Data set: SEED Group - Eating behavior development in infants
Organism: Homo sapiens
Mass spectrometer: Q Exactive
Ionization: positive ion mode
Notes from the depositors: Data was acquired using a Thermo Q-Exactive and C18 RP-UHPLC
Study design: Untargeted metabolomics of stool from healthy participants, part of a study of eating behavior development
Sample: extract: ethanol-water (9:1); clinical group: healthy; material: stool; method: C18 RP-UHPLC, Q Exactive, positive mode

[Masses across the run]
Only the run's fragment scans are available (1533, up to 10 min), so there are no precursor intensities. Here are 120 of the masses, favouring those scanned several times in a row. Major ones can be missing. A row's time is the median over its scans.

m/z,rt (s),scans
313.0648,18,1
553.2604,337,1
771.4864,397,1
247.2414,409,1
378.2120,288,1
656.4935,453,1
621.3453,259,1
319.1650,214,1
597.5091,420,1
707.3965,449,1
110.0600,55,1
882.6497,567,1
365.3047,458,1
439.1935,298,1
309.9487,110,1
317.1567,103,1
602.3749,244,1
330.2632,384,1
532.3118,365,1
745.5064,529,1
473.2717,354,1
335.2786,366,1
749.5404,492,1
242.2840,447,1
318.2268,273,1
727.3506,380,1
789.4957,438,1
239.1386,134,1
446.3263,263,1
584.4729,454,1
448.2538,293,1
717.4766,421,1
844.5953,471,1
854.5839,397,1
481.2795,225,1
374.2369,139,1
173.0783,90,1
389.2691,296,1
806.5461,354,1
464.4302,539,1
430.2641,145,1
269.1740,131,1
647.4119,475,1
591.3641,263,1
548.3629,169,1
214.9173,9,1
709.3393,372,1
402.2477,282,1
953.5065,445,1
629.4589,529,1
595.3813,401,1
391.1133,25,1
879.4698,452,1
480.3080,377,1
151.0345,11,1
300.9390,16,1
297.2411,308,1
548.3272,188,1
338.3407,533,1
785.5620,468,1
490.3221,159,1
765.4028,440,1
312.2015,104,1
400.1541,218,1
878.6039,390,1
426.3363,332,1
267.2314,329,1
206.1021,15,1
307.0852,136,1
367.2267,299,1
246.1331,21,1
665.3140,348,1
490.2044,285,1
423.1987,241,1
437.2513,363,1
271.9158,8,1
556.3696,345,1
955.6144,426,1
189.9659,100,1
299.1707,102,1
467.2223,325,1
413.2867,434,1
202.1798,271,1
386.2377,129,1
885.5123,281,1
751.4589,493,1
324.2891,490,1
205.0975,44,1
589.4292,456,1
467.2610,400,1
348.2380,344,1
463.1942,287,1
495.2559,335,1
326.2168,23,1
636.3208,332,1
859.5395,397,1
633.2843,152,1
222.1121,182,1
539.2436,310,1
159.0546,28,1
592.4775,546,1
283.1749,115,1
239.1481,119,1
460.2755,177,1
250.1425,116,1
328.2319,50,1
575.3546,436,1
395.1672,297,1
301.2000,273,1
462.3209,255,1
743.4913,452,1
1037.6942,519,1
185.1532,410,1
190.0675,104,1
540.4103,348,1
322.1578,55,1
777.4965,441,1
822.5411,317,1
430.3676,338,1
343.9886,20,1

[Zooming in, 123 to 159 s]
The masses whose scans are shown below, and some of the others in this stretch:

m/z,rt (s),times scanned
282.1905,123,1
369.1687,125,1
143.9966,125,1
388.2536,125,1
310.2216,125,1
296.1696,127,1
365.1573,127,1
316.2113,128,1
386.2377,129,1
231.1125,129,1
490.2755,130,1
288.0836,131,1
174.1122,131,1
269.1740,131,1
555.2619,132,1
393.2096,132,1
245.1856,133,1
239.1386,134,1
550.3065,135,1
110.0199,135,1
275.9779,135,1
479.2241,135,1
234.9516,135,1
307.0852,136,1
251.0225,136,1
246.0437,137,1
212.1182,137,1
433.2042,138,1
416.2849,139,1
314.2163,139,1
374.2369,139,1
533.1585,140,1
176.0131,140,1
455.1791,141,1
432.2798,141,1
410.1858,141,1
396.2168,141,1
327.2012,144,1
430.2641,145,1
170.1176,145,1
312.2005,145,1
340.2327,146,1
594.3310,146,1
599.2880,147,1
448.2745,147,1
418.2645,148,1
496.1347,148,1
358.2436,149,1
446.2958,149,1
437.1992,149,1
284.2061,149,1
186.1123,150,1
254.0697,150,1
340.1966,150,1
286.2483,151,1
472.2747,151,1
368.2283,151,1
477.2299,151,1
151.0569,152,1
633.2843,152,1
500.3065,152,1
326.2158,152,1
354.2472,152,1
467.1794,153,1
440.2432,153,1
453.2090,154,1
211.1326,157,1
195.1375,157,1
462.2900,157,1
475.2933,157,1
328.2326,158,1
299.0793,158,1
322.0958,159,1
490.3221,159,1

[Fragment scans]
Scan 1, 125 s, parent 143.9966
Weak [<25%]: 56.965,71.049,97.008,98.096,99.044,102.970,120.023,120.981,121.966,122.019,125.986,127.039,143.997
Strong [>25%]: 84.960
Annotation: Likely inorganic or metal-containing ion. Confidence 0.80.

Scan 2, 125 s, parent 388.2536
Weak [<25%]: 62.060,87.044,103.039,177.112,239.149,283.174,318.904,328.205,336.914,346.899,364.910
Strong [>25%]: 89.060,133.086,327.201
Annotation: [M+NH4]+ of C16H34O9, probably Octaethylene glycol, OCCOCCOCCOCCOCCOCCOCCOCCO. Confidence 0.88. Likely class: Organooxygen compounds.
Peak assignments: 89.060 C4H9O2+ (*CCOCCO); 177.112 C8H17O4+ (*CCOCCOCCOCCO); 327.201 C14H31O8+ (*OCCOCCOCCOCCOCCOCCOCCO)
Chance of each structure for C16H34O9 [M+NH4]+: Octaethylene glycol, OCCOCCOCCOCCOCCOCCOCCOCCO 88%; other 12%

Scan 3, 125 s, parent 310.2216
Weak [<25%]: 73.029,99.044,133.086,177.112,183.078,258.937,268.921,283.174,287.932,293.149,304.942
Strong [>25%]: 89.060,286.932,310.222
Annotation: Tentative composition C14H32NO6+. A better scan would help confirm this.

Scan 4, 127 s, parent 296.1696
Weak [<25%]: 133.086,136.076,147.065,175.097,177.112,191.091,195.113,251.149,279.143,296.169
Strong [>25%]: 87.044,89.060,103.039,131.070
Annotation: Tentatively 1,4,7,10,13,16-hexaoxacyclooctadecan-2-one, O=C1COCCOCCOCCOCCOCCO1 (C12H22O7, [M+NH4]+). Confidence 0.65.
Peak assignments: 87.044 C4H7O2+; 89.060 C4H9O2+; 103.039 C4H7O3+ (C8H19NO4 lost); 131.070 C6H11O3+ (C6H15NO4 lost); 147.065 C6H11O4+ (C6H15NO3 lost); 175.097 C8H15O4+ (C4H11NO3 lost); 177.112 C8H17O4+ (C4H9NO3 lost); 191.091 C8H15O5+ (C4H11NO2 lost); 251.149 C11H23O6+ (CH3NO lost); 279.143 C12H23O7+ (NH3 lost); 296.169 C12H26NO7+ precursor
Chance of each structure for C12H22O7 [M+NH4]+: 1,4,7,10,13,16-hexaoxacyclooctadecan-2-one, O=C1COCCOCCOCCOCCOCCO1 65%; other 35%

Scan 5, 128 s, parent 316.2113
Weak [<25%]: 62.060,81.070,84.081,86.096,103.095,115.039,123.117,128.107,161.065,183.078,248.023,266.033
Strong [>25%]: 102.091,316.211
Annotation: C16H30NO5+; most likely C16H29NO5 as [M+H]+. No structure assigned. Confidence 0.89. Likely class: Fatty Acyls.
Peak assignments: 62.060 C2H8NO+; 81.070 C6H9+; 102.091 C5H12NO+; 123.117 C9H15+ (C7H15NO5 lost); 316.211 C16H30NO5+ precursor
Chance of each structure for C16H29NO5 [M+H]+: COC(=O)CCC(=O)OCCN1C(C)(C)CC(O)CC1(C)C 11%; CC1(C)CC(OC(=O)CCCC(=O)O)CC(C)(C)N1CCO (in silico) 3%; COC(=O)CCC(=O)OC1CC(C)(C)N(CCO)C(C)(C)C1 (in silico) 3%; other 83%

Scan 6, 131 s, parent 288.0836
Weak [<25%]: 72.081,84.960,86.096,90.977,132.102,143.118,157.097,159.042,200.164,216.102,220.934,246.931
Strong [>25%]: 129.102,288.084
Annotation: Ion formula C13H15NNaO5+; adduct and structure open.

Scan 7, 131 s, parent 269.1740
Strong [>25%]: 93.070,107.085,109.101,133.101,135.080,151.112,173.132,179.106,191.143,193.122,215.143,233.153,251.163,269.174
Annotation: C15H25O4+; most likely C15H24O4 as [M+H]+. No structure assigned. Confidence 0.88.
Peak assignments: 93.070 C7H9+ (C8H16O4 lost); 107.085 C8H11+ (C7H14O4 lost); 109.101 C8H13+ (C7H12O4 lost); 135.080 C9H11O+ (C6H14O3 lost); 151.112 C10H15O+ (C5H10O3 lost); 173.132 C13H17+; 179.106 C11H15O2+ (C4H10O2 lost); 191.143 C13H19O+ (C2H6O3 lost); 193.122 C12H17O2+ (C3H8O2 lost); 215.143 C15H19O+ (3 H2O lost); 233.153 C15H21O2+ (2 H2O lost); 251.163 C15H23O3+ (H2O lost); 269.174 C15H25O4+ precursor
Chance of each structure for C15H24O4 [M+H]+: Deoxydihydro-artemisinin, CC1CCC2C(C)C(O)OC3OC4(C)CCC1C32O4 10%; CC1CCC2C(C)COC3OC4(C)CCC1C32OO4 3%; other 87%

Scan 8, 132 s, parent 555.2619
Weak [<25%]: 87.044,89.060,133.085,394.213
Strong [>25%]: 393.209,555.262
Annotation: C22H44NaO14+; most likely C22H44O14 as [M+Na]+. No structure assigned. Confidence 0.78.
Peak assignments: 393.209 C16H34NaO9+ (C6H10O5 lost); 555.262 C22H44NaO14+ precursor
Chance of each structure for C22H44O14 [M+Na]+: OCCOCCOCCOCCOCCOCCOCCOCCOC1OC(CO)C(O)C(O)C1O (in silico) 18%; other 82%

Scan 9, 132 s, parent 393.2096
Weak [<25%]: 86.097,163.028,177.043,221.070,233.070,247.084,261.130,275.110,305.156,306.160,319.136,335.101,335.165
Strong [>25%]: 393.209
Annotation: C16H34NaO9+; most likely C16H34O9 as [M+Na]+. No structure assigned. Confidence 0.75.
Peak assignments: 261.130 C10H22NaO6+ (C6H12O3 lost); 275.110 C10H20NaO7+ (C6H14O2 lost); 305.156 C12H26NaO7+ (C4H8O2 lost); 319.136 C12H24NaO8+ (C4H10O lost); 393.209 C16H34NaO9+ precursor
Chance of each structure for C16H34O9 [M+Na]+: Octaethylene glycol, OCCOCCOCCOCCOCCOCCOCCOCCO 9%; COCC(O)COCCOCCOCCOCCOCC(O)COC 5%; other 86%

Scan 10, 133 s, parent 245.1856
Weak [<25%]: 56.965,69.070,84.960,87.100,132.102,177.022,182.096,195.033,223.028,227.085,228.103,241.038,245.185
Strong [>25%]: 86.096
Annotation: Tentatively Leucylleucine, CC(C)CC(N)C(=O)NC(CC(C)C)C(=O)O or a related isomer (C12H24N2O3, [M+H]+). Confidence 0.51.
Peak assignments: 69.070 C5H9+ (C7H16N2O3 lost); 86.096 C5H12N+ (C7H13NO3 lost); 245.185 C12H25N2O3+ precursor

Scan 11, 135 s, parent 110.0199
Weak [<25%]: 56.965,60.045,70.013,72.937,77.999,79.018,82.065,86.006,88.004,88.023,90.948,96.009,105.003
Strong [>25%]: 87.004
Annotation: Likely inorganic or metal-containing ion. A better scan would help confirm this. Confidence 0.89.

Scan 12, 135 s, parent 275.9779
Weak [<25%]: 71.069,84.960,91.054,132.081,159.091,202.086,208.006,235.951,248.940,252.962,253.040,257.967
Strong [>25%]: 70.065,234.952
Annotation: Likely inorganic or metal-containing ion. Confidence 0.80.

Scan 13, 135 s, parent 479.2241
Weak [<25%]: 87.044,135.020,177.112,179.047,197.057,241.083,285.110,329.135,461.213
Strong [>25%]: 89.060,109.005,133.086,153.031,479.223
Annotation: C18H40O12P+; most likely C18H39O12P as [M+H]+. No structure assigned. Confidence 0.89. Likely class: Organic phosphonic acids and derivatives.
Peak assignments: 87.044 C4H7O2+; 89.060 C4H9O2+; 109.005 C2H6O3P+; 135.020 C4H8O3P+; 153.031 C4H10O4P+; 177.112 C8H17O4+; 179.047 C6H12O4P+; 197.057 C6H14O5P+; 241.083 C8H18O6P+; 285.110 C10H22O7P+ (C8H18O5 lost); 329.135 C12H26O8P+ (C6H14O4 lost); 461.213 C18H38O11P+ (H2O lost); 479.223 C18H40O12P+ precursor
Chance of each structure for C18H39O12P [M+H]+: O=P(O)(O)CCOCCOCCOCCOCCOCCOCCOCCOCCO (in silico) 16%; tris[2-[2-(2-hydroxyethoxy)ethoxy]ethyl] phosphite, OCCOCCOCCOP(OCCOCCOCCO)OCCOCCOCCO 10%; other 74%

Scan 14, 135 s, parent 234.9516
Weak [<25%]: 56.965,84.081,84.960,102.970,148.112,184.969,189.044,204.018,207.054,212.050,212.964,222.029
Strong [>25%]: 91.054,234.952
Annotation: No confident match or formula.

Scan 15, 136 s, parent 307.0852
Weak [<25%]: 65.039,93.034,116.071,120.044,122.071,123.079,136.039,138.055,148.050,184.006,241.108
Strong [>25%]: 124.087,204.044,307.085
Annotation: [M+H]+ of C13H14N4O3S, probably Cc1cc(C)nc(NS(=O)(=O)c2ccc(NC=O)cc2)n1. Confidence 0.73. Likely class: Benzene and substituted derivatives.
Peak assignments: 65.039 C5H5+; 93.034 C6H5O+; 116.071 C5H10NO2+ (C8H5N3OS lost); 120.044 C7H6NO+ (*c1ccc(NC=O)cc1); 122.071 C6H8N3+ (*Nc1nc(C)cc(C)n1); 123.079 C6H9N3+•; 124.087 C6H10N3+ (*Nc1nc(C)cc(C)n1); 136.039 C7H6NO2+ (C6H9N3OS lost); 138.055 C7H8NO2+ (C6H7N3OS lost); 148.050 C7H6N3O+ (C6H9NO2S lost); 184.006 C7H6NO3S+ (*S(=O)(=O)c1ccc(NC=O)cc1); 204.044 C6H10N3O3S+ (C7H5N lost); 241.108 C13H13N4O+ (H2O2S lost); 307.085 C13H15N4O3S+ precursor
Chance of each structure for C13H14N4O3S [M+H]+: Cc1cc(C)nc(NS(=O)(=O)c2ccc(NC=O)cc2)n1 73%; other 27%

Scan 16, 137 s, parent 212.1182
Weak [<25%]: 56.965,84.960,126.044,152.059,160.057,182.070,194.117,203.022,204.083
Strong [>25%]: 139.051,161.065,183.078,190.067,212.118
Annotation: Unassigned.

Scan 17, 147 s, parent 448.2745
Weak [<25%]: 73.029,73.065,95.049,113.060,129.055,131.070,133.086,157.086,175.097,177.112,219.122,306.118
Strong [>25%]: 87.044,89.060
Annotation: Tentative composition C18H42NO11+. Confidence 0.66.
Peak assignments: 73.029 C3H5O2+; 87.044 C4H7O2+; 89.060 C4H9O2+; 113.060 C6H9O2+; 129.055 C6H9O3+; 131.070 C6H11O3+; 175.097 C8H15O4+

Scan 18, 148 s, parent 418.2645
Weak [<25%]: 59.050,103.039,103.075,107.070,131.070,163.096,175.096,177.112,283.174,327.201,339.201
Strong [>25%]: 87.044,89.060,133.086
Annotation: C17H40NO10+; most likely C17H36O10 as [M+NH4]+. No structure assigned. Confidence 0.81.
Peak assignments: 59.050 C3H7O+; 87.044 C4H7O2+; 89.060 C4H9O2+; 103.075 C5H11O2+; 131.070 C6H11O3+; 175.096 C8H15O4+; 177.112 C8H17O4+; 283.174 C12H27O7+ (C5H13NO3 lost); 327.201 C14H31O8+ (C3H9NO2 lost)

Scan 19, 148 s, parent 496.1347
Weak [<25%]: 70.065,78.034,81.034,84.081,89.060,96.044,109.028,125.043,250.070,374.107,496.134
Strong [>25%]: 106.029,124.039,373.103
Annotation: C24H22N3O9+; most likely C24H21N3O9 as [M+H]+. No structure assigned. Confidence 0.95.
Peak assignments: 78.034 C5H4N+; 106.029 C6H4NO+; 124.039 C6H6NO2+; 250.070 C12H12NO5+; 373.103 C18H17N2O7+ (C6H5NO2 lost); 496.134 C24H22N3O9+ precursor
Chance of each structure for C24H21N3O9 [M+H]+: O=C(OC1C(O)C(O)C(O)C(OC(=O)c2cccnc2)C1OC(=O)c1cccnc1)c1cccnc1 17%; O=C(OC1C(O)C(O)C(OC(=O)c2cccnc2)C(OC(=O)c2cccnc2)C1O)c1cccnc1 17%; O=C(OCC1OC(OC(=O)c2cccnc2)C(O)C(OC(=O)c2cccnc2)C1O)c1cccnc1 16%; other 50%

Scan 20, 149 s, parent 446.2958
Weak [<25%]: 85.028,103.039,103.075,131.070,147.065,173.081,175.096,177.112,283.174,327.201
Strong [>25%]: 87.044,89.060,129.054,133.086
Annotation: C19H44NO10+; most likely C19H40O10 as [M+NH4]+. No structure assigned. Confidence 0.80. Likely class: Organooxygen compounds.
Peak assignments: 85.028 C4H5O2+; 87.044 C4H7O2+; 89.060 C4H9O2+; 103.039 C4H7O3+; 103.075 C5H11O2+; 129.054 C6H9O3+; 131.070 C6H11O3+; 147.065 C6H11O4+; 173.081 C8H13O4+; 175.096 C8H15O4+; 177.112 C8H17O4+; 283.174 C12H27O7+ (C7H17NO3 lost); 327.201 C14H31O8+ (C5H13NO2 lost)

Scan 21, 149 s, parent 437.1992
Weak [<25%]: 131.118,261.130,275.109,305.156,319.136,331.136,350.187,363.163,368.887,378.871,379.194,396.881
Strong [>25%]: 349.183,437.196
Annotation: Formula candidates: C24H29N4O2S+, score 0.23. Neutral losses: C5H8O4 to 305.156.

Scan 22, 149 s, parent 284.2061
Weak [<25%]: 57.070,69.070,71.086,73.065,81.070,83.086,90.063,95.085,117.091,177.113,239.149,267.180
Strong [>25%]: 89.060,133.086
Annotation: Tentatively 3,6,9,12,15-Pentaoxaheptadecan-1-ol, CCOCCOCCOCCOCCOCCO (C12H26O6, [M+NH4]+). Confidence 0.58.
Peak assignments: 57.070 C4H9+; 69.070 C5H9+; 71.086 C5H11+; 73.065 C4H9O+; 81.070 C6H9+; 83.086 C6H11+; 89.060 C4H9O2+; 95.085 C7H11+; 117.091 C6H13O2+; 239.149 C10H23O6+ (C2H7N lost); 267.180 C12H27O6+ (NH3 lost)
Chance of each structure for C12H26O6 [M+NH4]+: 3,6,9,12,15-Pentaoxaheptadecan-1-ol, CCOCCOCCOCCOCCOCCO 58%; other 42%

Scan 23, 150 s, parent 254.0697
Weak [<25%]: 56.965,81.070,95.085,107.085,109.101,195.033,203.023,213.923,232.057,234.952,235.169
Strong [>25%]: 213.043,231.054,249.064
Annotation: Likely metal adduct ion. Confidence 0.73.

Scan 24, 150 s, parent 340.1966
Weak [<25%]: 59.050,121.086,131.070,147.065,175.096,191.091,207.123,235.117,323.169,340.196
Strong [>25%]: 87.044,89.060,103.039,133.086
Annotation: Tentatively 1,4,7,10,13,16,19-heptaoxacyclohenicosan-2-one, O=C1COCCOCCOCCOCCOCCOCCO1 (C14H26O8, [M+NH4]+). Confidence 0.64.
Peak assignments: 59.050 C3H7O+; 87.044 C4H7O2+; 89.060 C4H9O2+; 103.039 C4H7O3+; 121.086 C5H13O3+; 131.070 C6H11O3+; 147.065 C6H11O4+ (C8H19NO4 lost); 175.096 C8H15O4+ (C6H15NO4 lost); 191.091 C8H15O5+ (C6H15NO3 lost); 207.123 C9H19O5+ (C5H11NO3 lost); 235.117 C10H19O6+ (C4H11NO2 lost); 323.169 C14H27O8+ (NH3 lost); 340.196 C14H30NO8+ precursor
Chance of each structure for C14H26O8 [M+NH4]+: 1,4,7,10,13,16,19-heptaoxacyclohenicosan-2-one, O=C1COCCOCCOCCOCCOCCOCCO1 64%; other 36%

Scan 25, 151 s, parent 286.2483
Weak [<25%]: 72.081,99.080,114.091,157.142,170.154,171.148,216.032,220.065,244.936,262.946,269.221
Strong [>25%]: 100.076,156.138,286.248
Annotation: C15H32N3O2+; most likely C15H31N3O2 as [M+H]+. No structure assigned. Confidence 0.88.
Peak assignments: 72.081 C4H10N+; 100.076 C5H10NO+ (C10H22N2O lost); 156.138 C9H18NO+ (C6H14N2O lost); 170.154 C10H20NO+ (C5H12N2O lost); 269.221 C15H29N2O2+ (NH3 lost); 286.248 C15H32N3O2+ precursor
Chance of each structure for C15H31N3O2 [M+H]+: CCCCCC(=O)NCCCCNCCCNC(C)=O (in silico) 9%; CC(=O)NCCCCNCCCNC(=O)C(C)C(C)C (in silico) 4%; CCCCCC(=O)NCCCNCCCCNC(C)=O (in silico) 4%; CC(=O)NCCCNCCCCNC(=O)C(C)C(C)C (in silico) 3%; other 80%

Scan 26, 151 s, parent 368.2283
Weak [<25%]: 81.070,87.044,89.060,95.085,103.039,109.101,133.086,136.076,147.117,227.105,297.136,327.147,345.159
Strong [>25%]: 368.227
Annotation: Tentative composition C17H30N5O4+. A better scan would help confirm this. Confidence 0.79.
Peak assignments: 81.070 C6H9+; 87.044 C4H7O2+; 95.085 C7H11+; 103.039 C4H7O3+; 109.101 C8H13+; 136.076 C8H10NO+; 147.117 C11H15+; 368.227 C17H30N5O4+ precursor
Chance of each structure for C17H29N5O4 [M+H]+: CCC(C)C(NC(=O)C(N)Cc1cnc[nH]1)C(=O)NC(C(=O)O)C(C)C 7%; CC(C)CC(N)C(=O)NC(Cc1cnc[nH]1)C(=O)NC(C(=O)O)C(C)C 5%; other 88%

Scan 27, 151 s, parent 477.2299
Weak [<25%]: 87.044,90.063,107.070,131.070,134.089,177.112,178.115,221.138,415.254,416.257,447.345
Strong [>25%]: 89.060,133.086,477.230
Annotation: Ion formula C21H34N4NaO7+; adduct and structure open. This ion alone may not settle the call. Confidence 0.94.
Peak assignments: 87.044 C4H7O2+; 89.060 C4H9O2+; 477.230 C21H34N4NaO7+ precursor

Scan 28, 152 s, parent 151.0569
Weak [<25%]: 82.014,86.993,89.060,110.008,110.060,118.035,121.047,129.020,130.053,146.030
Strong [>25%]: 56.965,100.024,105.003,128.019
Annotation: Neutral losses: CH2O to 121.047.

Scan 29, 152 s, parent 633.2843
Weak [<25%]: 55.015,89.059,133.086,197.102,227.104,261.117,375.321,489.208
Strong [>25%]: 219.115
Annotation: Tentative composition C27H42N6NaO10+. This ion alone may not settle the call. Confidence 0.77.

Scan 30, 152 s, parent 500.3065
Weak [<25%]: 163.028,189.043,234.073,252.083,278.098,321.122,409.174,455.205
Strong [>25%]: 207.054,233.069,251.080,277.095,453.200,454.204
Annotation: Tentative composition C23H42N5O7+. A better scan would help confirm this. Much of the strong signal is not assigned to this ion.

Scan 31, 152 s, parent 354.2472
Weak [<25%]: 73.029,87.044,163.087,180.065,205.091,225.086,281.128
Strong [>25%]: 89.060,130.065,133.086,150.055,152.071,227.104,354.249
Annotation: Ion formula C16H36NO7+; adduct and structure open. A better scan would help confirm this. Confidence 0.95.
Peak assignments: 73.029 C3H5O2+; 87.044 C4H7O2+; 89.060 C4H9O2+; 150.055 C8H8NO2+; 152.071 C8H10NO2+; 354.249 C16H36NO7+ precursor

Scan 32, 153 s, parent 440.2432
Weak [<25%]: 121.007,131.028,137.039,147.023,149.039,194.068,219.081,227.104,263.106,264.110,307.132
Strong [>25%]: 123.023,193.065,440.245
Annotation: Tentative composition C17H39NNaO10+. This ion alone may not settle the call.

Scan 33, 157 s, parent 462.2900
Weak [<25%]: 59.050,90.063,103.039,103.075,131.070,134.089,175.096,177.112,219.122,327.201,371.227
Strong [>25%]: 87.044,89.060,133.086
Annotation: Tentatively OCCOCCOCCOCCOCCOCCOCCOCCOCCOCO or a related isomer (C19H40O11, [M+NH4]+). Confidence 0.51.
Peak assignments: 59.050 C3H7O+; 87.044 C4H7O2+; 89.060 C4H9O2+; 103.075 C5H11O2+; 131.070 C6H11O3+; 175.096 C8H15O4+; 177.112 C8H17O4+; 371.227 C16H35O9+ (C3H9NO2 lost)

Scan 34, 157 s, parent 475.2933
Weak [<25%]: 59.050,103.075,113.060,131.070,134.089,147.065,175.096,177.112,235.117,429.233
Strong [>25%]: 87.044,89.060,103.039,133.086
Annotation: C20H44NO11+; most likely C20H40O11 as [M+NH4]+. No structure assigned. The selected precursor is its M+1 isotope peak. Confidence 0.85.

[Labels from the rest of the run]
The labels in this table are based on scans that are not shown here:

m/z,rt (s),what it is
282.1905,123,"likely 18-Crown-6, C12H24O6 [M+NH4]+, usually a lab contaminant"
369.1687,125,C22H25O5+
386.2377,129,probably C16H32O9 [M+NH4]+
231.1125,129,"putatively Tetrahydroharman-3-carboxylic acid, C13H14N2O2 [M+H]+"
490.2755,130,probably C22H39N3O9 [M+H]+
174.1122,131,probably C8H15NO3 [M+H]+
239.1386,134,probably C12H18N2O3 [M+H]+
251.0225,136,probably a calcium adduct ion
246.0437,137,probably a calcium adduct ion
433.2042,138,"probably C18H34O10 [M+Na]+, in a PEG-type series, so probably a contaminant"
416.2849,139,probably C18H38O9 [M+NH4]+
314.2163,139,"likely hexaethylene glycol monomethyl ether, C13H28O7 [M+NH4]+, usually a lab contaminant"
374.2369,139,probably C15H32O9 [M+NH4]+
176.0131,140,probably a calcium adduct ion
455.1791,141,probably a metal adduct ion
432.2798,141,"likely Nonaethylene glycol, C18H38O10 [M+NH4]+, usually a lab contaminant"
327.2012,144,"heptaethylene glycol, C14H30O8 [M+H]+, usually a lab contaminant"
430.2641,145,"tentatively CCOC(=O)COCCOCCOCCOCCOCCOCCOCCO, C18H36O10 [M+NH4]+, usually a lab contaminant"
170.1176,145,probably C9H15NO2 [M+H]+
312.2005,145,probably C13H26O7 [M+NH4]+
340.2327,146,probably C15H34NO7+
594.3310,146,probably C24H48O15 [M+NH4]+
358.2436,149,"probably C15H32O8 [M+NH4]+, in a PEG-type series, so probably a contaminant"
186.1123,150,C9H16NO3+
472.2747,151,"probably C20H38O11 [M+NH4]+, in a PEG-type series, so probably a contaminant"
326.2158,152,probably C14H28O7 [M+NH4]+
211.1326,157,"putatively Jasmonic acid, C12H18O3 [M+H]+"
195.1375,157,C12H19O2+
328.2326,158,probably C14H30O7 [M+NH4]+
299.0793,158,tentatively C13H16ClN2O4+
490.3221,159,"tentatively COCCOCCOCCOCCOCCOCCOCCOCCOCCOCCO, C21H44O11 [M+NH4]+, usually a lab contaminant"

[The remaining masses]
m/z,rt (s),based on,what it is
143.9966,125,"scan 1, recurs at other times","probably an inorganic or metal-containing ion (perhaps background, or a peak's tail)"
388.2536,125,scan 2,"likely Octaethylene glycol, C16H34O9 [M+NH4]+, usually a lab contaminant"
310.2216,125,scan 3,tentatively C14H32NO6+
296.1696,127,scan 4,"tentatively 1,4,7,10,13,16-hexaoxacyclooctadecan-2-one, C12H22O7 [M+NH4]+, usually a lab contaminant"
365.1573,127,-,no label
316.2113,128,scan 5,probably C16H29NO5 [M+H]+
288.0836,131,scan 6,probably C13H15NNaO5+
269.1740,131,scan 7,probably C15H24O4 [M+H]+
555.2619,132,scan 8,probably C22H44O14 [M+Na]+
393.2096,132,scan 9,probably C16H34O9 [M+Na]+
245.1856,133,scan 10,"tentatively Leucylleucine or an isomer, C12H24N2O3 [M+H]+"
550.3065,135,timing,probably [M+NH4]+ of the molecule that gives 555.2619 (C22H44O14)
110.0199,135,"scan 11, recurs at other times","probably an inorganic or metal-containing ion (perhaps background, or a peak's tail)"
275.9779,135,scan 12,probably an inorganic or metal-containing ion
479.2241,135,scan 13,probably C18H39O12P [M+H]+
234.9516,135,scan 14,no label
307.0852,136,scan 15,"likely Cc1cc(C)nc(NS(=O)(=O)c2ccc(NC=O)cc2)n1, C13H14N4O3S [M+H]+"
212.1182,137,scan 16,no label
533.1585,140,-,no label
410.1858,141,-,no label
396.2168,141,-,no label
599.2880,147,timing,probably [M+Na]+ of the molecule that gives 594.3310 (C24H48O15)
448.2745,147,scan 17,tentatively C18H42NO11+
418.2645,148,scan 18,probably C17H36O10 [M+NH4]+
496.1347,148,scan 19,probably C24H21N3O9 [M+H]+
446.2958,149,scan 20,"probably C19H40O10 [M+NH4]+, in a PEG-type series, so probably a contaminant"
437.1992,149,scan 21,no label
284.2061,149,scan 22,"tentatively 3,6,9,12,15-Pentaoxaheptadecan-1-ol, C12H26O6 [M+NH4]+, usually a lab contaminant"
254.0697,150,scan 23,probably a metal adduct ion
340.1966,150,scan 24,"tentatively 1,4,7,10,13,16,19-heptaoxacyclohenicosan-2-one, C14H26O8 [M+NH4]+, usually a lab contaminant"
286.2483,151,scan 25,probably C15H31N3O2 [M+H]+
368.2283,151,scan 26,tentatively C17H30N5O4+
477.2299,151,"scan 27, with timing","probably C21H34N4NaO7+, though it may just be [M+Na]+ of the molecule that gives 472.2747 (C20H38O11)"
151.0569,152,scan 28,no label
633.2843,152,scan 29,tentatively C27H42N6NaO10+
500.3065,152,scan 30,tentatively C23H42N5O7+ (the spectrum may be mixed)
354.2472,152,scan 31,probably C16H36NO7+
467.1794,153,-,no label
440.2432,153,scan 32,tentatively C17H39NNaO10+
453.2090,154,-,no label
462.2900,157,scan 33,"tentatively OCCOCCOCCOCCOCCOCCOCCOCCOCCOCO or an isomer, C19H40O11 [M+NH4]+, usually a lab contaminant"
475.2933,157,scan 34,perhaps an isotope peak of C20H44NO11+
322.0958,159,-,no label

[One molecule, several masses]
- At 132 s, 2 masses probably come from one molecule, C22H44O14: 555.2619 [M+Na]+ and 550.3065 [M+NH4]+.
- At 146 s, 2 masses probably come from one molecule, C24H48O15: 594.3310 [M+NH4]+ and 599.2880 [M+Na]+.